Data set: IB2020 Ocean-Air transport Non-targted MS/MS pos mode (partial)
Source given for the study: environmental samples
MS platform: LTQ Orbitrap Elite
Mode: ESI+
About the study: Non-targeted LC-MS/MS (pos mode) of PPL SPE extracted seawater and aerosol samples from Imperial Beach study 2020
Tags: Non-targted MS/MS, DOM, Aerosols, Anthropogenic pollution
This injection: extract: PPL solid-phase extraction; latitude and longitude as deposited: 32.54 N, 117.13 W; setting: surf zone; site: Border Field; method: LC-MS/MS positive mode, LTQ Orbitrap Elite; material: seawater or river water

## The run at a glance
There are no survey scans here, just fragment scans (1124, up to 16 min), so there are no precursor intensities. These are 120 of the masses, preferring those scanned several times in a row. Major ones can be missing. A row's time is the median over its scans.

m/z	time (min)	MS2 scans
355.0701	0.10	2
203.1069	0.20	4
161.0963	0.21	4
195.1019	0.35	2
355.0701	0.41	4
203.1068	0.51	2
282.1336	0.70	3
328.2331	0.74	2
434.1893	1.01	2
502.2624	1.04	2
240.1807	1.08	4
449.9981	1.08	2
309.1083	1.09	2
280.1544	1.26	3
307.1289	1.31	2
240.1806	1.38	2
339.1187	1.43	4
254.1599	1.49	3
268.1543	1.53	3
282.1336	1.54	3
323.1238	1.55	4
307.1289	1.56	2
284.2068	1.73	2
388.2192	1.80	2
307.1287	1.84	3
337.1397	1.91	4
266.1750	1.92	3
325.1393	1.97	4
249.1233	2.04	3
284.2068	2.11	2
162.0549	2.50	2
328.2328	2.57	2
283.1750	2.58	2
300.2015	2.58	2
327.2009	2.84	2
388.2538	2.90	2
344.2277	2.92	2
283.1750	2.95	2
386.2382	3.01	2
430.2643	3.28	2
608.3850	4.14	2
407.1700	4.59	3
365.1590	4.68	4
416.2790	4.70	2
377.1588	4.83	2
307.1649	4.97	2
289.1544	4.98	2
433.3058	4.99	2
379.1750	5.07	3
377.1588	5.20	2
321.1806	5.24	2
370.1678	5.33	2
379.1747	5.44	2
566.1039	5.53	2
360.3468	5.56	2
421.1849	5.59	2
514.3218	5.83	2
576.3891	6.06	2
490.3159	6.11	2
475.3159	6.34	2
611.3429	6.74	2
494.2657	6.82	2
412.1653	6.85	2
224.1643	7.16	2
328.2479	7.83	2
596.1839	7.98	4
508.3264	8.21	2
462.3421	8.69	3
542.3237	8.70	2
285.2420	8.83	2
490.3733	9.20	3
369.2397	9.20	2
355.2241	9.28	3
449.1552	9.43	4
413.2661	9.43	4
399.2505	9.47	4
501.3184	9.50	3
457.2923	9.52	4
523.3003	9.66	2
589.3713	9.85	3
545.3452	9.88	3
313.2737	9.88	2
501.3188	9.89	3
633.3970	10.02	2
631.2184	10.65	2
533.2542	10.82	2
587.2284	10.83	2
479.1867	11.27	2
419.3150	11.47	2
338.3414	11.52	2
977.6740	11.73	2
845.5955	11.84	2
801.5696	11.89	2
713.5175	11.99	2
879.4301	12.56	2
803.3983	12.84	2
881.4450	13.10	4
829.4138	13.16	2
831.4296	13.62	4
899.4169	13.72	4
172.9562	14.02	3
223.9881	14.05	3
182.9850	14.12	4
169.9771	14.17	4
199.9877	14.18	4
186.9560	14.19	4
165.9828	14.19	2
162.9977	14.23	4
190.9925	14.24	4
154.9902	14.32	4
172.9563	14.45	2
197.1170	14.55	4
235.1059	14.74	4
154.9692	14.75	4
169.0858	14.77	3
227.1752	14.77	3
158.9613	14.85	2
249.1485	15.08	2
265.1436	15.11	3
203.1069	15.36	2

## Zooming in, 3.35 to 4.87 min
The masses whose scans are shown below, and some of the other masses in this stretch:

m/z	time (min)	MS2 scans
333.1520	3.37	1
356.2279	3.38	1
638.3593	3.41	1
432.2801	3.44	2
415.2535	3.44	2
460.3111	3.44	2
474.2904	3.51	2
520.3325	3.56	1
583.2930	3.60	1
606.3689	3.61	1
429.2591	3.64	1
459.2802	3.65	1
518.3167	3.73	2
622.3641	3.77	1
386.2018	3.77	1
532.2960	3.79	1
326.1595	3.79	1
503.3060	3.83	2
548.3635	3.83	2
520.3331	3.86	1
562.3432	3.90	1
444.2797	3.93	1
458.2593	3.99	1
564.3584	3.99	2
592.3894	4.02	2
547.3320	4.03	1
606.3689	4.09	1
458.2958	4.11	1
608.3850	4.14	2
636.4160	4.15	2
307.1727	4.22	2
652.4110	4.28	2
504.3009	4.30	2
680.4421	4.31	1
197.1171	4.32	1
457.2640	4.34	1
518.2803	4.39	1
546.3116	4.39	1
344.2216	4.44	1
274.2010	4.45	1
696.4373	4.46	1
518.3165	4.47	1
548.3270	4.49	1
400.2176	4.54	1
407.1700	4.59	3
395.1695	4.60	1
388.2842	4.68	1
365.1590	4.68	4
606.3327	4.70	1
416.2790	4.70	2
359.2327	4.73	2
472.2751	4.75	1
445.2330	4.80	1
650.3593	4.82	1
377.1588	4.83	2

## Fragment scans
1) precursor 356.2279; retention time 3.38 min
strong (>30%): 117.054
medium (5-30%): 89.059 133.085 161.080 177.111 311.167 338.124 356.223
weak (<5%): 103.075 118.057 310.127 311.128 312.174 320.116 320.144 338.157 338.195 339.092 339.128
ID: C15H34NO8+; most likely C15H30O8 as [M+NH4]+. No structure assigned.
Peak formulas, by exact mass:
- 356.223: C15H34NO8+ precursor
- 177.111: C8H17O4+
- 161.080: C7H13O4+
- 133.085: C6H13O3+
- 117.054: C5H9O3+
- 89.059: C4H9O2+

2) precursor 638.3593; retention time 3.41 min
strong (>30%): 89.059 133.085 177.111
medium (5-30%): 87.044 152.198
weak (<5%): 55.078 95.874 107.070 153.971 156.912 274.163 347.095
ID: C26H56NO16+; most likely C26H52O16 as [M+NH4]+. No structure assigned.
Peak formulas, by exact mass:
- 347.095: C14H19O10+
- 274.163: C13H24NO5+
- 177.111: C8H17O4+
- 133.085: C6H13O3+
- 107.070: C4H11O3+
- 89.059: C4H9O2+
- 87.044: C4H7O2+
Ranked candidates for C26H52O16 [M+NH4]+:
- OCCOCCOCCOCCOCCOCCOCCOCCOCCOCCOC1OC(CO)C(O)C(O)C1O (in silico) (0.18)
- OCCOCCOCCOCCOCCOCCOCCOCCOCCOCCOCC1OC(O)C(O)C(O)C1O (0.04)
- something else (0.78)

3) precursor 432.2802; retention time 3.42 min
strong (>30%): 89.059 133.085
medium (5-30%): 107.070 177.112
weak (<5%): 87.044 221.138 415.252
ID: Likely Nonaethylene glycol, OCCOCCOCCOCCOCCOCCOCCOCCOCCO (C18H38O10, [M+NH4]+).
Peak formulas, by exact mass:
- 415.252: C18H39O10+ (loss of NH3)
- 177.112: C8H17O4+
- 133.085: C6H13O3+
- 107.070: C4H11O3+
- 89.059: C4H9O2+
- 87.044: C4H7O2+
Ranked candidates for C18H38O10 [M+NH4]+:
- Nonaethylene glycol, OCCOCCOCCOCCOCCOCCOCCOCCOCCO (0.88)
- something else (0.12)

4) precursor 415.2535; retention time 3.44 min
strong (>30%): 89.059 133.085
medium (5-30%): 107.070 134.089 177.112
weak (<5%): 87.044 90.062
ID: Comes out with scan 3, and together they fit one molecule, C18H38O10, as [M+NH4]+ there and [M+H]+ here. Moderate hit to Nonaethylene glycol, OCCOCCOCCOCCOCCOCCOCCOCCOCCO; C18H38O10 as [M+H]+. The formula is firmer than the structure.
Peak formulas, by exact mass:
- 177.112: C8H17O4+
- 133.085: C6H13O3+
- 107.070: C4H11O3+
- 89.059: C4H9O2+
- 87.044: C4H7O2+

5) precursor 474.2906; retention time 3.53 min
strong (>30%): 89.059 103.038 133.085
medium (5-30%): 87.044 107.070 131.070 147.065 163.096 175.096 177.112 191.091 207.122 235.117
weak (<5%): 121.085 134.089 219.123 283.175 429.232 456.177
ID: C20H44NO11+; most likely C20H40O11 as [M+NH4]+. No structure assigned.
Peak formulas, by exact mass:
- 429.232: C18H37O11+ (loss of C2H7N)
- 235.117: C10H19O6+
- 207.122: C9H19O5+
- 191.091: C8H15O5+
- 177.112: C8H17O4+
- 175.096: C8H15O4+
- 163.096: C7H15O4+
- 147.065: C6H11O4+
- 133.085: C6H13O3+
- 131.070: C6H11O3+
- 107.070: C4H11O3+
- 103.038: C4H7O3+
- 89.059: C4H9O2+
- 87.044: C4H7O2+
Ranked candidates for C20H40O11 [M+NH4]+:
- CCOC(=O)COCCOCCOCCOCCOCCOCCOCCOCCO (in silico) (0.19)
- something else (0.81)

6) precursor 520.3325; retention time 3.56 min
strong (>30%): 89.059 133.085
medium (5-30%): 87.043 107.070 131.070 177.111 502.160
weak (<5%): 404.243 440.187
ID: Best structure, with high confidence: undecaethylene glycol, OCCOCCOCCOCCOCCOCCOCCOCCOCCOCCOCCO (C22H46O12, [M+NH4]+). Class: Organooxygen compounds.
Peak formulas, by exact mass:
- 177.111: C8H17O4+
- 133.085: C6H13O3+
- 131.070: C6H11O3+
- 107.070: C4H11O3+
- 89.059: C4H9O2+
- 87.043: C4H7O2+
Ranked candidates for C22H46O12 [M+NH4]+:
- undecaethylene glycol, OCCOCCOCCOCCOCCOCCOCCOCCOCCOCCOCCO (0.94)
- something else (0.06)

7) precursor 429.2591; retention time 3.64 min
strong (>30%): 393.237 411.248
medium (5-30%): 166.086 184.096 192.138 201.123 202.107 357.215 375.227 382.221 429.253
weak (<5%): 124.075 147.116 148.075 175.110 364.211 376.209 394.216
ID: C21H37N2O7+; most likely C21H36N2O7 as [M+H]+. No structure assigned.
Peak formulas, by exact mass:
- 429.253: C21H37N2O7+ precursor
- 411.248: C21H35N2O6+ (loss of H2O)
- 393.237: C21H33N2O5+ (loss of 2 H2O)
- 382.221: C20H32NO6+ (loss of CH5NO)
- 375.227: C21H31N2O4+ (loss of 3 H2O)
- 357.215: C21H29N2O3+
- 202.107: C9H16NO4+
- 201.123: C9H17N2O3+
- 192.138: C12H18NO+
- 184.096: C9H14NO3+
- 166.086: C9H12NO2+
- 148.075: C9H10NO+
- 147.116: C11H15+

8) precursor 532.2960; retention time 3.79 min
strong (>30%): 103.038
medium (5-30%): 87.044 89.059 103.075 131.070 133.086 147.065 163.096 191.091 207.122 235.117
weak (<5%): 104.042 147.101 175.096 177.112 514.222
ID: C22H46NO13+; most likely C22H42O13 as [M+NH4]+. No structure assigned.
Peak formulas, by exact mass:
- 235.117: C10H19O6+
- 207.122: C9H19O5+
- 191.091: C8H15O5+
- 177.112: C8H17O4+
- 163.096: C7H15O4+
- 147.101: C7H15O3+
- 147.065: C6H11O4+
- 133.086: C6H13O3+
- 131.070: C6H11O3+
- 103.075: C5H11O2+
- 103.038: C4H7O3+
- 89.059: C4H9O2+
- 87.044: C4H7O2+
Ranked candidates for C22H42O13 [M+NH4]+:
- COC(=O)CCOCCOCCOCCOCCOCCOCCOCCOCCOCC(=O)O (0.21)
- O=CCOCCOCCOCCOCCOCCOCCOCCOCCOCCOCC(=O)O (0.18)
- COC(=O)COCCOCCOCCOCCOCCOCCOCCOCCOCC(=O)OC (0.06)
- CC(=O)OCCOCCOCCOCCOCCOCCOCCOCCOCCOCC(=O)O (0.06)
- something else (0.49)

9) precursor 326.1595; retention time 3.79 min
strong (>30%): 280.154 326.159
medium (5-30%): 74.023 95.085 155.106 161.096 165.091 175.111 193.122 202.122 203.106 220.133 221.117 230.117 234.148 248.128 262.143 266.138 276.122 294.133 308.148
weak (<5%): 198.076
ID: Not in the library, but it fragments like 3-Pyrrolidineacetic acid, 2-carboxy-4-[(1Z,3E,5R)-5-carboxy-1-methyl-1,3-hexadien-1-yl]-, (2S,3S,4S)- (CC(=CC=CC(C)C(=O)O)C1CNC(C(=O)O)C1CC(=O)O) offset by +14.0157 = +CH2. 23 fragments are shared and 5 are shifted. That gives C16H23NO6 ([M+H]+). The formula is firmer than the structure.
Peak formulas, by exact mass:
- 326.159: C16H24NO6+ precursor
- 308.148: C16H22NO5+ (loss of H2O)
- 294.133: C15H20NO5+ (loss of CH4O)
- 280.154: C15H22NO4+ (loss of CH2O2)
- 276.122: C15H18NO4+
- 266.138: C14H20NO4+ (loss of C2H4O2)
- 262.143: C15H20NO3+ (loss of CH2O2 + H2O)
- 248.128: C14H18NO3+ (loss of C2H6O3)
- 234.148: C14H20NO2+ (loss of C2H4O4)
- 230.117: C14H16NO2+
- 221.117: C13H17O3+
- 220.133: C13H18NO2+
- 203.106: C13H15O2+
- 202.122: C13H16NO+
- 198.076: C9H12NO4+
- 193.122: C12H17O2+
- 175.111: C12H15O+
- 165.091: C10H13O2+
- 161.096: C11H13O+
- 155.106: C9H15O2+
- 95.085: C7H11+

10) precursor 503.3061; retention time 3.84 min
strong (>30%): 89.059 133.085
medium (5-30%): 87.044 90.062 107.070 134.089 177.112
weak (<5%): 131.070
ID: undecaethylene glycol, C22H46O12, [M+H]+, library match (level 2). SMILES OCCOCCOCCOCCOCCOCCOCCOCCOCCOCCOCCO.
Peak formulas, by exact mass:
- 177.112: C8H17O4+
- 133.085: C6H13O3+
- 131.070: C6H11O3+
- 107.070: C4H11O3+
- 89.059: C4H9O2+
- 87.044: C4H7O2+

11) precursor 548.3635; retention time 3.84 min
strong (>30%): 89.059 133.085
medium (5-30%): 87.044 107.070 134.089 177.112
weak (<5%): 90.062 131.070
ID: C24H54NO12+; most likely C24H50O12 as [M+NH4]+. No structure assigned.
Peak formulas, by exact mass:
- 177.112: C8H17O4+
- 133.085: C6H13O3+
- 131.070: C6H11O3+
- 107.070: C4H11O3+
- 89.059: C4H9O2+
- 87.044: C4H7O2+
Ranked candidates for C24H50O12 [M+NH4]+:
- CCOCCOCCOCCOCCOCCOCCOCCOCCOCCOCCOCCO (in silico) (0.13)
- something else (0.87)

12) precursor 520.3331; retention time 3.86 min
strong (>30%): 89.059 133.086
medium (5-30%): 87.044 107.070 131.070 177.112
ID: Comes out with scan 10, and together they fit one molecule, C22H46O12, as [M+H]+ there and [M+NH4]+ here. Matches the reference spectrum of undecaethylene glycol. Formula C22H46O12, ion [M+NH4]+, structure OCCOCCOCCOCCOCCOCCOCCOCCOCCOCCOCCO.
Peak formulas, by exact mass:
- 177.112: C8H17O4+
- 133.086: C6H13O3+
- 131.070: C6H11O3+
- 89.059: C4H9O2+
- 87.044: C4H7O2+

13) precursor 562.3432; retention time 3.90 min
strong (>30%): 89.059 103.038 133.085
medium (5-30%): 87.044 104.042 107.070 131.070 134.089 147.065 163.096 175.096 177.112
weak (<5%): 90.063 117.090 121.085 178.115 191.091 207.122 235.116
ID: C24H52NO13+; most likely C24H48O13 as [M+NH4]+. No structure assigned. Class: Carboxylic acids and derivatives.
Peak formulas, by exact mass:
- 235.116: C10H19O6+
- 207.122: C9H19O5+
- 191.091: C8H15O5+
- 177.112: C8H17O4+
- 175.096: C8H15O4+
- 163.096: C7H15O4+
- 147.065: C6H11O4+
- 133.085: C6H13O3+
- 131.070: C6H11O3+
- 107.070: C4H11O3+
- 103.038: C4H7O3+
- 89.059: C4H9O2+
- 87.044: C4H7O2+
Ranked candidates for C24H48O13 [M+NH4]+:
- CCOC(=O)COCCOCCOCCOCCOCCOCCOCCOCCOCCOCCO (in silico) (0.19)
- COC(=O)CCOCCOCCOCCOCCOCCOCCOCCOCCOCCOCCO (0.03)
- something else (0.78)

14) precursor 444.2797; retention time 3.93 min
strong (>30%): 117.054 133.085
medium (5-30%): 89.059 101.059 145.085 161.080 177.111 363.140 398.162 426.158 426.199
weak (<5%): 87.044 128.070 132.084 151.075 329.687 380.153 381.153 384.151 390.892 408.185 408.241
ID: C19H42NO10+; most likely C19H38O10 as [M+NH4]+. No structure assigned.
Peak formulas, by exact mass:
- 177.111: C8H17O4+
- 161.080: C7H13O4+
- 151.075: C9H11O2+
- 145.085: C7H13O3+
- 133.085: C6H13O3+
- 117.054: C5H9O3+
- 101.059: C5H9O2+
- 89.059: C4H9O2+
Ranked candidates for C19H38O10 [M+NH4]+:
- CCOC(=O)CCOCCOCCOCCOCCOCCOCCOCCO (0.32)
- CCOCCOCCOCCOCCOCCOCCOCCOCC(=O)OC (0.30)
- something else (0.38)

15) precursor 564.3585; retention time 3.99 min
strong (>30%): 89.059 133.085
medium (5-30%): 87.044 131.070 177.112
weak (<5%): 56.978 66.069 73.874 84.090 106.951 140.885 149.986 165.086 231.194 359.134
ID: Best structure, with high confidence: dodecaethylene glycol, OCCOCCOCCOCCOCCOCCOCCOCCOCCOCCOCCOCCO (C24H50O13, [M+NH4]+).
Peak formulas, by exact mass:
- 231.194: C13H27O3+
- 177.112: C8H17O4+
- 133.085: C6H13O3+
- 131.070: C6H11O3+
- 89.059: C4H9O2+
- 87.044: C4H7O2+
Ranked candidates for C24H50O13 [M+NH4]+:
- dodecaethylene glycol, OCCOCCOCCOCCOCCOCCOCCOCCOCCOCCOCCOCCO (0.95)
- something else (0.05)

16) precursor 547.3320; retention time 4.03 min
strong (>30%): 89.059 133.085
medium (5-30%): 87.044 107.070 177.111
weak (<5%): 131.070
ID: Comes out with scan 15, and together they fit one molecule, C24H50O13, as [M+NH4]+ there and [M+H]+ here. Likely dodecaethylene glycol, OCCOCCOCCOCCOCCOCCOCCOCCOCCOCCOCCOCCO (C24H50O13, [M+H]+).
Peak formulas, by exact mass:
- 177.111: C8H17O4+
- 133.085: C6H13O3+
- 131.070: C6H11O3+
- 107.070: C4H11O3+
- 89.059: C4H9O2+
- 87.044: C4H7O2+
Ranked candidates for C24H50O13 [M+H]+:
- dodecaethylene glycol, OCCOCCOCCOCCOCCOCCOCCOCCOCCOCCOCCOCCO (0.84)
- something else (0.16)

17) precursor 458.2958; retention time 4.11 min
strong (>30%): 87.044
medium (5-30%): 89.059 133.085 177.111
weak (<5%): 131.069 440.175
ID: C20H44NO10+; most likely C20H40O10 as [M+NH4]+. No structure assigned.
Peak formulas, by exact mass:
- 177.111: C8H17O4+
- 133.085: C6H13O3+
- 131.069: C6H11O3+
- 89.059: C4H9O2+
- 87.044: C4H7O2+
Ranked candidates:
- CCOCCOCCOCCOCCOCCOCCOCCOCCOC(C)=O as [M+NH4]+ (0.10)
- NCCOCCOCCOCCOCCOCCOCCOCCOCCOCCO as [M+H]+ (0.04)
- something else (0.86)

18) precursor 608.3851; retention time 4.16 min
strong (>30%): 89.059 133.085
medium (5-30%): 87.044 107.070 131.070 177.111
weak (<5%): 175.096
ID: Formula C26H54O14, ion [M+NH4]+. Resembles HO-PEG13-OH (C(COCCOCCOCCOCCOCCOCCOCCOCCOCCOCCOCCO)OCCO) but not peak for peak; possibly an isomer.
Peak formulas, by exact mass:
- 177.111: C8H17O4+
- 133.085: C6H13O3+
- 89.059: C4H9O2+
- 87.044: C4H7O2+

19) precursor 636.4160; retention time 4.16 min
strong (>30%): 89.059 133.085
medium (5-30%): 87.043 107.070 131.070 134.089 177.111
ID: C28H62NO14+; most likely C28H58O14 as [M+NH4]+. No structure assigned.
Peak formulas, by exact mass:
- 177.111: C8H17O4+
- 133.085: C6H13O3+
- 131.070: C6H11O3+
- 107.070: C4H11O3+
- 89.059: C4H9O2+
- 87.043: C4H7O2+
Ranked candidates for C28H58O14 [M+NH4]+:
- CCOCCOCCOCCOCCOCCOCCOCCOCCOCCOCCOCCOCCOCCO (0.19)
- OCCOCCOCCOCCOCCOCCOCCCCOCCOCCOCCOCCOCCOCCO (in silico) (0.13)
- something else (0.68)

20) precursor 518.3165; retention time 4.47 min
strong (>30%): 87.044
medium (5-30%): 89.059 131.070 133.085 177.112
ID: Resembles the [M+NH4]+ spectrum of undecaethylene glycol (OCCOCCOCCOCCOCCOCCOCCOCCOCCOCCOCCO, m/z 520.3328); the precursor differs by -H2. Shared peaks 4, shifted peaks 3. That gives C22H44O12 ([M+NH4]+). Suggests two fewer hydrogens (one more ring or double bond). The scaffold is a hypothesis.
Peak formulas, by exact mass:
- 177.112: C8H17O4+
- 133.085: C6H13O3+
- 131.070: C6H11O3+
- 89.059: C4H9O2+
- 87.044: C4H7O2+

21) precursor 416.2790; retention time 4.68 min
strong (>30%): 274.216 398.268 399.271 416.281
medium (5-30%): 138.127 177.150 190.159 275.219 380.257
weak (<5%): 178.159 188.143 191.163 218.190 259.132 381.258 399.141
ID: Losses from the precursor: H2O to 398.268, 2 H2O to 380.257. Low-mass fragments fit 138.127 C9H16N+.

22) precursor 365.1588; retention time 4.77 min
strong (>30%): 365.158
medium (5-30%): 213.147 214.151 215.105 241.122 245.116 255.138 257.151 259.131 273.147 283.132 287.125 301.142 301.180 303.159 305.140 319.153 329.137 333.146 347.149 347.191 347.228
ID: C19H25O7+; most likely C19H24O7 as [M+H]+. No structure assigned.
Peak formulas, by exact mass:
- 365.158: C19H25O7+ precursor
- 329.137: C19H21O5+ (loss of 2 H2O)
- 319.153: C18H23O5+ (loss of CH2O2)
- 303.159: C18H23O4+ (loss of CH2O3)
- 301.142: C18H21O4+ (loss of CH2O2 + H2O)
- 283.132: C18H19O3+
- 273.147: C17H21O3+ (loss of C2H4O4)
- 259.131: C16H19O3+
- 255.138: C17H19O2+
- 245.116: C15H17O3+
- 241.122: C16H17O2+
- 215.105: C14H15O2+
- 213.147: C12H21O3+

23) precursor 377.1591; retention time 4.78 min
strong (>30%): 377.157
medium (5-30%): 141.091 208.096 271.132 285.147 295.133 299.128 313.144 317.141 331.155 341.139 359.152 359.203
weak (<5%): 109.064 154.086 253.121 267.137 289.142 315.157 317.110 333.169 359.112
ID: Composition C20H25O7+; not identified further. A better scan would help confirm this.

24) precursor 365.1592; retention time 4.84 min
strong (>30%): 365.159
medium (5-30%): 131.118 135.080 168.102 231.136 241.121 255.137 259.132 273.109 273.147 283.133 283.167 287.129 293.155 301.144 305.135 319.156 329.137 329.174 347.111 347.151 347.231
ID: Composition C19H25O7+; not identified further. A better scan would help confirm this.

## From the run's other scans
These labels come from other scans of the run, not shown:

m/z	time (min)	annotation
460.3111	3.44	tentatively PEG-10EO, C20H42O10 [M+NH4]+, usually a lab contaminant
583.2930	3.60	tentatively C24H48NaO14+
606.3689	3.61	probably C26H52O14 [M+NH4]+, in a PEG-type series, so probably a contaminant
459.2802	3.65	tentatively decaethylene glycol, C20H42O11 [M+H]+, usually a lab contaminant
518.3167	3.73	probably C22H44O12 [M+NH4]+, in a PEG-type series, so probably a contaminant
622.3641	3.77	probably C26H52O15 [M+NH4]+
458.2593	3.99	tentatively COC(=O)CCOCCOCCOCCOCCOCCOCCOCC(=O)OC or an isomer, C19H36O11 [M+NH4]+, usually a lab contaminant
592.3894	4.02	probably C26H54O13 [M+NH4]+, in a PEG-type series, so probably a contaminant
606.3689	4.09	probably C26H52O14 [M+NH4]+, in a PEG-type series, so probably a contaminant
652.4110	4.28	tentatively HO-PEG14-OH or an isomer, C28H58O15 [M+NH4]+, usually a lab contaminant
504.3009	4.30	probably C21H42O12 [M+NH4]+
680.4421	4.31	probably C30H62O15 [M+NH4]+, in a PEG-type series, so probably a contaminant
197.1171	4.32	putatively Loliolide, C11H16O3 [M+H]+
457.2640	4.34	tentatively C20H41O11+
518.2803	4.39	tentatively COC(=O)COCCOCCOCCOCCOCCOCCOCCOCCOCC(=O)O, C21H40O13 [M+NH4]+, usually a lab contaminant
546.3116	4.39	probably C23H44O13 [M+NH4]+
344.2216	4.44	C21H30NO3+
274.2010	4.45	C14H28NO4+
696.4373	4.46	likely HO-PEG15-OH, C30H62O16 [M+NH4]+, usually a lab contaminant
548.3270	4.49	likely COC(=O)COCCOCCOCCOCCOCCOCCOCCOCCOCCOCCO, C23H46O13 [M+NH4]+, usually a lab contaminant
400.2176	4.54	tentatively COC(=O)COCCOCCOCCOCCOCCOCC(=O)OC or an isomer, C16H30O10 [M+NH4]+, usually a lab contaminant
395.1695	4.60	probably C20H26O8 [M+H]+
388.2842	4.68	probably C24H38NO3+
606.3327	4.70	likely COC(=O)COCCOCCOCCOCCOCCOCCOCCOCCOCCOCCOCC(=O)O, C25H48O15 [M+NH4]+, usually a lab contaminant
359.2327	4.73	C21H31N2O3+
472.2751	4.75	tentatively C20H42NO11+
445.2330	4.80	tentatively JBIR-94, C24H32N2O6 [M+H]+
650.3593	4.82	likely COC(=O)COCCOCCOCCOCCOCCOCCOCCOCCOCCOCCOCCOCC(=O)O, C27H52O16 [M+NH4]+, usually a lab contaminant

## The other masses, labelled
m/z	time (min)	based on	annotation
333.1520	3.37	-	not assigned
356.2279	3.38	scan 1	probably C15H30O8 [M+NH4]+
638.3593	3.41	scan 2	probably C26H52O16 [M+NH4]+
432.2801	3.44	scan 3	likely Nonaethylene glycol, C18H38O10 [M+NH4]+, usually a lab contaminant
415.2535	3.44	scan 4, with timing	probably [M+H]+ of the molecule that gives 432.2801 (likely Nonaethylene glycol), usually a lab contaminant
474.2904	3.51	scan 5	probably C20H40O11 [M+NH4]+, in a PEG-type series, so probably a contaminant
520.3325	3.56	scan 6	undecaethylene glycol, C22H46O12 [M+NH4]+, usually a lab contaminant
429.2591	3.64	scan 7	probably C21H36N2O7 [M+H]+
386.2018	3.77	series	probably an ethoxylated polymer, in a series with steps of C2H4O
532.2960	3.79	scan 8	probably C22H42O13 [M+NH4]+
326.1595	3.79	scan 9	probably C16H23NO6 [M+H]+
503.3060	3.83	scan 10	putatively undecaethylene glycol, C22H46O12 [M+H]+, usually a lab contaminant
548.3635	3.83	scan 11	probably C24H50O12 [M+NH4]+, in a PEG-type series, so probably a contaminant
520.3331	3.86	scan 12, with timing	probably [M+NH4]+ of the molecule that gives 503.3060 (putatively undecaethylene glycol), usually a lab contaminant
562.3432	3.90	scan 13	probably C24H48O13 [M+NH4]+, in a PEG-type series, so probably a contaminant
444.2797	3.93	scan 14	probably C19H38O10 [M+NH4]+
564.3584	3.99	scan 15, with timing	probably [M+NH4]+ of the molecule that gives 547.3320 (likely dodecaethylene glycol), usually a lab contaminant
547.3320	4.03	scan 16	likely dodecaethylene glycol, C24H50O13 [M+H]+, usually a lab contaminant
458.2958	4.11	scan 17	probably C20H40O10 [M+NH4]+
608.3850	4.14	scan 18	tentatively HO-PEG13-OH or an isomer, C26H54O14 [M+NH4]+, usually a lab contaminant
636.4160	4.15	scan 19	probably C28H58O14 [M+NH4]+, in a PEG-type series, so probably a contaminant
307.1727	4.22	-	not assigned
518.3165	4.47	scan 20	probably C22H44O12 [M+NH4]+, in a PEG-type series, so probably a contaminant
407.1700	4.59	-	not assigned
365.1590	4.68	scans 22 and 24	probably C19H24O7 [M+H]+
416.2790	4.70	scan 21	not assigned
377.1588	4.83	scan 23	probably C20H25O7+

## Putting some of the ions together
- At 3.44 min, 2 masses probably come from one molecule, likely Nonaethylene glycol (C18H38O10), usually a lab contaminant: 432.2801 [M+NH4]+ and 415.2535 [M+H]+.
- At 3.83 min, 2 masses probably come from one molecule, putatively undecaethylene glycol (C22H46O12), usually a lab contaminant: 503.3060 [M+H]+ and 520.3331 [M+NH4]+.
- At 4.03 min, 2 masses probably come from one molecule, likely dodecaethylene glycol (C24H50O13), usually a lab contaminant: 547.3320 [M+H]+ and 564.3584 [M+NH4]+.